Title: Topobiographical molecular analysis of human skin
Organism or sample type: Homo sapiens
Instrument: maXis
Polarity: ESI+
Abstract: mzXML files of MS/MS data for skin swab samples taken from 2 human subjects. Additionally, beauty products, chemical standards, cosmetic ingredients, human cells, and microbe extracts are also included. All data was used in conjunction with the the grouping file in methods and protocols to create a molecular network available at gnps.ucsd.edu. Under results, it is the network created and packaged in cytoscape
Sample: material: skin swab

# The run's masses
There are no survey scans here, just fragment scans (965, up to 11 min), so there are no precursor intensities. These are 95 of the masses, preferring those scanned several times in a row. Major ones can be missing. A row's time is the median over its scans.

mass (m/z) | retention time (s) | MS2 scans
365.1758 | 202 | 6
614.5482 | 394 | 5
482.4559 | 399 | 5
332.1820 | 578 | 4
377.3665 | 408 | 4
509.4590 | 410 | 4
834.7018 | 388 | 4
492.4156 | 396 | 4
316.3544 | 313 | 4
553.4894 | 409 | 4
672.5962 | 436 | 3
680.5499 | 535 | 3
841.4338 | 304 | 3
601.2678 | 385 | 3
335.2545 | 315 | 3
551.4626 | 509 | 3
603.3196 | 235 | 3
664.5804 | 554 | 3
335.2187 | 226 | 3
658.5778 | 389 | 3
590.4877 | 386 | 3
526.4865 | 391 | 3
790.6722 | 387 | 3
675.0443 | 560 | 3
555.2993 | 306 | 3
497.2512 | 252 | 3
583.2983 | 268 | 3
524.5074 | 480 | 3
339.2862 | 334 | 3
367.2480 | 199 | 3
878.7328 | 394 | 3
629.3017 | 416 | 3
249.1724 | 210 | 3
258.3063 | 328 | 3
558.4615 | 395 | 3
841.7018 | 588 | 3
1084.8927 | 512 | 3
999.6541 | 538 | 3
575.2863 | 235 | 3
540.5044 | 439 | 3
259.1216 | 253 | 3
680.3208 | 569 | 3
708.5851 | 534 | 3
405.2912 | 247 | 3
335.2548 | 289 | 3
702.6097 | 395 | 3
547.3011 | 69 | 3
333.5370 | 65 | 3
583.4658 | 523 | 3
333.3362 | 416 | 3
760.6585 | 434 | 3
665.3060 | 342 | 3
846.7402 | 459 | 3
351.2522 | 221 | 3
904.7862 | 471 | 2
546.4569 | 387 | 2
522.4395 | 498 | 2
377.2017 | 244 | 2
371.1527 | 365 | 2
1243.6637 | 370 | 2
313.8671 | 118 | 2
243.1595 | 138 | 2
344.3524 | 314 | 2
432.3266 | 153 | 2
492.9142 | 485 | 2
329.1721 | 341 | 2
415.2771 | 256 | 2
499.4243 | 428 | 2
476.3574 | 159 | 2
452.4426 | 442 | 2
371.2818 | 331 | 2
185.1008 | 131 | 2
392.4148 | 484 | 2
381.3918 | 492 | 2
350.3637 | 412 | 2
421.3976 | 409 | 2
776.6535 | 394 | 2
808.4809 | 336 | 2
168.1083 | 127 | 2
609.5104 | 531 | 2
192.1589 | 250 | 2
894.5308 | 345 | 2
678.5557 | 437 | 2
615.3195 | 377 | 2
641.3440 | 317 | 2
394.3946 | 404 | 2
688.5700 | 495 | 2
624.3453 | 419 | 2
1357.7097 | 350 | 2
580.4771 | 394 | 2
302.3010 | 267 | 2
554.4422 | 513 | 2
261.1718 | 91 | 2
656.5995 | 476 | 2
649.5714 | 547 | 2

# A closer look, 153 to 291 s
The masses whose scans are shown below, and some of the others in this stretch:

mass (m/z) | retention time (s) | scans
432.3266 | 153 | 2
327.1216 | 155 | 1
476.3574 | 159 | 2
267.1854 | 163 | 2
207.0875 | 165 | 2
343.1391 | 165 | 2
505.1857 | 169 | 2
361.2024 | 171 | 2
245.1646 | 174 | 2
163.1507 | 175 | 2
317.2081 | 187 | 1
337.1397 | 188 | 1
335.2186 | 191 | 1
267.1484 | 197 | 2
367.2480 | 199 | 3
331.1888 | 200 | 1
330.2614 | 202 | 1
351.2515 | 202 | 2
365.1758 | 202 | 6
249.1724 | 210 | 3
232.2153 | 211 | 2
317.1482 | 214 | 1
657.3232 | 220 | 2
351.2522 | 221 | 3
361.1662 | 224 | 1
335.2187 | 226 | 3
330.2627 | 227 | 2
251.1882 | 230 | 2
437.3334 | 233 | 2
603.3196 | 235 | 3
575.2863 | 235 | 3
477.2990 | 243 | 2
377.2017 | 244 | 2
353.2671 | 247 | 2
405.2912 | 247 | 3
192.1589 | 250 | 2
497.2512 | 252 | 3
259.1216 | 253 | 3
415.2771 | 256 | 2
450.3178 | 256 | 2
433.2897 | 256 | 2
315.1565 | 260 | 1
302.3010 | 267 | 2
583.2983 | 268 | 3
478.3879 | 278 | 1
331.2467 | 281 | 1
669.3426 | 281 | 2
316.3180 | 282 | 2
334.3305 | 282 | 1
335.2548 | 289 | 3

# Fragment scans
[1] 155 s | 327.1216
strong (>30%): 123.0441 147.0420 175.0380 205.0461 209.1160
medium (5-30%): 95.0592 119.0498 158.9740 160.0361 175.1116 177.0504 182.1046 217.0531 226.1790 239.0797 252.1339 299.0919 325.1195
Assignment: Ion formula probably C19H19O5+. This scan alone may not settle the call.

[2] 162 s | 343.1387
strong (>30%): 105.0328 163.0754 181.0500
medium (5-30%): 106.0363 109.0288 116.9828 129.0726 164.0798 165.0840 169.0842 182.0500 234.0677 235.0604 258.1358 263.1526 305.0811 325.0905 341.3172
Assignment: Ion formula probably C17H19N4O4+. This scan alone may not settle the call.
Assigned peaks: m/z 105.0328 C7H5O+; m/z 109.0288 C6H5O2+; m/z 163.0754 C10H11O2+; m/z 169.0842 C9H13O3+

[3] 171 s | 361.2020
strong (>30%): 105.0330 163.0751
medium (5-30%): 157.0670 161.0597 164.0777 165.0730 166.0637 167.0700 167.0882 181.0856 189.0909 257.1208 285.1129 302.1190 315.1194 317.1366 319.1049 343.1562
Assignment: Ion formula probably C21H29O5+.
Assigned peaks: m/z 105.0330 C7H5O+; m/z 161.0597 C10H9O2+; m/z 163.0751 C10H11O2+; m/z 165.0730 C6H13O5+; m/z 167.0700 C9H11O3+; m/z 181.0856 C10H13O3+; m/z 189.0909 C12H13O2+; m/z 317.1366 C18H21O5+ (loss of C3H8)

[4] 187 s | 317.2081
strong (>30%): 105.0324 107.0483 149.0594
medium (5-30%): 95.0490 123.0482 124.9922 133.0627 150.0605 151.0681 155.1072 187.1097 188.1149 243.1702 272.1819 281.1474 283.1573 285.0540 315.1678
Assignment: Ion formula probably C20H29O3+. This scan alone may not settle the call.
Structure candidates for C20H28O3 [M+H]+, most likely first: CC(C)c1cc(C=O)c(C2(C)CCCC(C)(C)C2C=O)cc1O 24%; other 76%
Assigned peaks: m/z 95.0490 C6H7O+; m/z 105.0324 C7H5O+; m/z 107.0483 C7H7O+; m/z 133.0627 C9H9O+; m/z 149.0594 C9H9O2+; m/z 155.1072 C9H15O2+; m/z 187.1097 C13H15O+; m/z 243.1702 C17H23O+ (loss of C3H6O2)

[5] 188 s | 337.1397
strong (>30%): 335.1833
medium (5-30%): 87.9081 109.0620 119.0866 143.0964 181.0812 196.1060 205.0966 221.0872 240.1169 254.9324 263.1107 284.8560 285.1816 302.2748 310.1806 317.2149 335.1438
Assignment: Ion formula probably C19H22NaO4+. Another ion of the same compound would help confirm this.

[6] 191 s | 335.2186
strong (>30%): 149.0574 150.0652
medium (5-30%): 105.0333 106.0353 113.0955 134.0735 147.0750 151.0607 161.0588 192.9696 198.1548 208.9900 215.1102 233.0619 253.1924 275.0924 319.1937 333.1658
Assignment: Ion formula probably C18H32NaO4+. Another ion of the same compound would help confirm this.

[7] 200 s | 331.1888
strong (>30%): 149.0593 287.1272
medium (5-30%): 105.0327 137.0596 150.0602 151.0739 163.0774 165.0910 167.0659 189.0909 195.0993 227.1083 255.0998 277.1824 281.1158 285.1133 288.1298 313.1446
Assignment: Ion formula probably C20H27O4+. This scan alone may not settle the call.
Assigned peaks: m/z 105.0327 C7H5O+; m/z 137.0596 C8H9O2+; m/z 149.0593 C9H9O2+; m/z 151.0739 C9H11O2+; m/z 165.0910 C10H13O2+; m/z 189.0909 C12H13O2+; m/z 195.0993 C11H15O3+; m/z 287.1272 C17H19O4+ (loss of C3H8)

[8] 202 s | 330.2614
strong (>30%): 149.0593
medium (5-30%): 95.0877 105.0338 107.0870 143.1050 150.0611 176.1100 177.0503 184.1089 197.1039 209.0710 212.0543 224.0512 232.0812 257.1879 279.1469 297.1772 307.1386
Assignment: Ion formula probably C18H36NO4+. This scan alone may not settle the call.
Assigned peaks: m/z 105.0338 C7H5O+; m/z 143.1050 C8H15O2+; m/z 149.0593 C9H9O2+

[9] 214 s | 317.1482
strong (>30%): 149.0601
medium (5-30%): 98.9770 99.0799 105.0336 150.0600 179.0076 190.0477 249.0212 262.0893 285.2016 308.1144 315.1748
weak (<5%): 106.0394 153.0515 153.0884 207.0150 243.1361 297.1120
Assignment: C17H21N2O4+; most likely C17H20N2O4 as [M+H]+. No structure assigned. This scan alone may not settle the call.
Assigned peaks: m/z 99.0799 C6H11O+; m/z 105.0336 C7H5O+; m/z 149.0601 C9H9O2+; m/z 153.0884 C9H13O2+; m/z 190.0477 C10H8NO3+; m/z 243.1361 C16H19O2+ (loss of CH2N2O2)

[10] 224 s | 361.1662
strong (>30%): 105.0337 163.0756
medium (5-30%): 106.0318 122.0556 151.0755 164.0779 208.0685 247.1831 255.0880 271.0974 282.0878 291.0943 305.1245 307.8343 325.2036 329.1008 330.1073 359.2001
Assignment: Ion formula probably C20H25O6+.
Assigned peaks: m/z 105.0337 C7H5O+; m/z 151.0755 C9H11O2+; m/z 163.0756 C10H11O2+; m/z 271.0974 C16H15O4+ (loss of C4H10O2)

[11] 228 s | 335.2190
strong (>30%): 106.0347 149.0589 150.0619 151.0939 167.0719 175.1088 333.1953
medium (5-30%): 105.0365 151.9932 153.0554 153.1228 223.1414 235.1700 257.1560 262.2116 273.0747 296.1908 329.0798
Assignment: Ion formula probably C20H31O4+. This scan alone may not settle the call.

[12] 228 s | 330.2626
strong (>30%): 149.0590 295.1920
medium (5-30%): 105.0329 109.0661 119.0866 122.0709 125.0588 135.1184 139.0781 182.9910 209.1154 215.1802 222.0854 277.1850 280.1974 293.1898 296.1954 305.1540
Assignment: Ion formula probably C18H36NO4+. This scan alone may not settle the call.
Assigned peaks: m/z 105.0329 C7H5O+; m/z 119.0866 C9H11+; m/z 125.0588 C7H9O2+; m/z 149.0590 C9H9O2+; m/z 215.1802 C16H23+

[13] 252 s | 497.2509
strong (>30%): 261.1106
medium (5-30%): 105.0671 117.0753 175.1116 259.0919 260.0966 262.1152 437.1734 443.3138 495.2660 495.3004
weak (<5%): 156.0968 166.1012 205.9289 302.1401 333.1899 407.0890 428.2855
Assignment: Ion formula probably C27H38NaO7+.
Assigned peaks: m/z 175.1116 C12H15O+

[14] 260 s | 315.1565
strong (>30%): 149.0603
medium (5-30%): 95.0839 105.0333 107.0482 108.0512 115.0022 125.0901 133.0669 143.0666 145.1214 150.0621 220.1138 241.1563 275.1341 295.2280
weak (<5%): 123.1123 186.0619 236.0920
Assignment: [M+H]+ of C19H22O4; probably Platyphyllonol, O=C(CCc1ccc(O)cc1)CC(O)CCc1ccc(O)cc1 or a near isomer. Class: Diarylheptanoids. This scan alone may not settle the call.
Structure candidates for C19H22O4 [M+H]+, most likely first: Platyphyllonol, O=C(CCc1ccc(O)cc1)CC(O)CCc1ccc(O)cc1 33%; other 67%
Assigned peaks: m/z 95.0839 C7H11+; m/z 105.0333 C7H5O+; m/z 107.0482 C7H7O+; m/z 115.0022 C4H3O4+; m/z 145.1214 C8H17O2+; m/z 149.0603 C9H9O2+; m/z 241.1563 C17H21O+ (loss of C2H2O3)

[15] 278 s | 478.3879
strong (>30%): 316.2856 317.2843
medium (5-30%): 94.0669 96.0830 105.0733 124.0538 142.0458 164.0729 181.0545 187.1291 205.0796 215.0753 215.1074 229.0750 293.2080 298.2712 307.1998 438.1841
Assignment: Ion formula probably C29H52NO4+.

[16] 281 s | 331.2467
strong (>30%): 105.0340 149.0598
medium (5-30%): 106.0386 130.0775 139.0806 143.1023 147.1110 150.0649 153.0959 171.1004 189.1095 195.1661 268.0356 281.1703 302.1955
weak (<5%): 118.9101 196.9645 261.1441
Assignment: [M+H]+ of C18H34O5; best candidate, uncertain: 9-(9-hydroxynonoxy)-9-oxononanoic acid, O=C(O)CCCCCCCC(=O)OCCCCCCCCCO. This scan alone may not settle the call.
Structure candidates for C18H34O5 [M+H]+, most likely first: 9-(9-hydroxynonoxy)-9-oxononanoic acid, O=C(O)CCCCCCCC(=O)OCCCCCCCCCO 56%; other 44%
Assigned peaks: m/z 105.0340 C7H5O+; m/z 149.0598 C9H9O2+; m/z 171.1004 C9H15O3+; m/z 189.1095 C9H17O4+

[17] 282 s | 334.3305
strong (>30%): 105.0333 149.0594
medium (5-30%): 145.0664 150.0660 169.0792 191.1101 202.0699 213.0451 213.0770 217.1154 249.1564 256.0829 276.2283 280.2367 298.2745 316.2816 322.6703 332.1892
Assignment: Ion formula probably C19H44NO3+. Another ion of the same compound would help confirm this.

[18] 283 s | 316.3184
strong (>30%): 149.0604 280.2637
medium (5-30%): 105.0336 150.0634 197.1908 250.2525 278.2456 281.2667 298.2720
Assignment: Ion formula probably C19H42NO2+. This scan alone may not settle the call. Much of the strong signal is not assigned to this ion.

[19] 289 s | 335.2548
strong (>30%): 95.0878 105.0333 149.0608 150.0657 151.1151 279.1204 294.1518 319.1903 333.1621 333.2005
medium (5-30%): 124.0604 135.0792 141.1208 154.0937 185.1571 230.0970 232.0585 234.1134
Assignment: Ion formula probably C19H36NaO3+. Another ion of the same compound would help confirm this.

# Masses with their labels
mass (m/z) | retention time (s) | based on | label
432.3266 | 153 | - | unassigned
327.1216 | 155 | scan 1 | tentatively C19H19O5+
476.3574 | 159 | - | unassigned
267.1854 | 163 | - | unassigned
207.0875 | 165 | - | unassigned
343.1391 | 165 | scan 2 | tentatively C17H19N4O4+
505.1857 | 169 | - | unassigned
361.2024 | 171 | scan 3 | tentatively C21H29O5+
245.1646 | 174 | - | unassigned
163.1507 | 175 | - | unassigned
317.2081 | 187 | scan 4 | tentatively C20H29O3+
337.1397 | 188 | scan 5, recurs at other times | tentatively C19H22NaO4+ (perhaps background, or a peak's tail)
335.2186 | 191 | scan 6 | tentatively C18H32NaO4+
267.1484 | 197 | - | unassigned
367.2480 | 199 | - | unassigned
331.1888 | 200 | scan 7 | tentatively C20H27O4+
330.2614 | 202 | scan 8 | tentatively C18H36NO4+
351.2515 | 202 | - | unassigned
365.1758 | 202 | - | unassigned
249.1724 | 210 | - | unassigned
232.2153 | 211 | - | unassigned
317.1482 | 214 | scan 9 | probably C17H20N2O4 [M+H]+
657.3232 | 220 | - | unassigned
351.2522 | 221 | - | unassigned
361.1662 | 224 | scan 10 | tentatively C20H25O6+
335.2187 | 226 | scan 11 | tentatively C20H31O4+
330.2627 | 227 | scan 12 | tentatively C18H36NO4+
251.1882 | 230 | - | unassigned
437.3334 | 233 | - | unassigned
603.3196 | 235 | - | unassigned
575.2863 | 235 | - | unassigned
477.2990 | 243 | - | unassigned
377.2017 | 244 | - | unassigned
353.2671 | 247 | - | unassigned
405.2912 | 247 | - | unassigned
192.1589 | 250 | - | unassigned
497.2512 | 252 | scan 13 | tentatively C27H38NaO7+
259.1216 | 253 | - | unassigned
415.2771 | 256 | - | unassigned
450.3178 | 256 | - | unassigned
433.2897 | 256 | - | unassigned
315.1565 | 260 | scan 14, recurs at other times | likely Platyphyllonol or an isomer, C19H22O4 [M+H]+ (perhaps background, or a peak's tail)
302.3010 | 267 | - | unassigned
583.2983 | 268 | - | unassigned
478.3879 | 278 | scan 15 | tentatively C29H52NO4+
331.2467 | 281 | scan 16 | tentatively 9-(9-hydroxynonoxy)-9-oxononanoic acid, C18H34O5 [M+H]+
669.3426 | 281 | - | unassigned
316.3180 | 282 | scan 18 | tentatively C19H42NO2+ (the spectrum may be mixed)
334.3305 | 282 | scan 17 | tentatively C19H44NO3+
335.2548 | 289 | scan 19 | tentatively C19H36NaO3+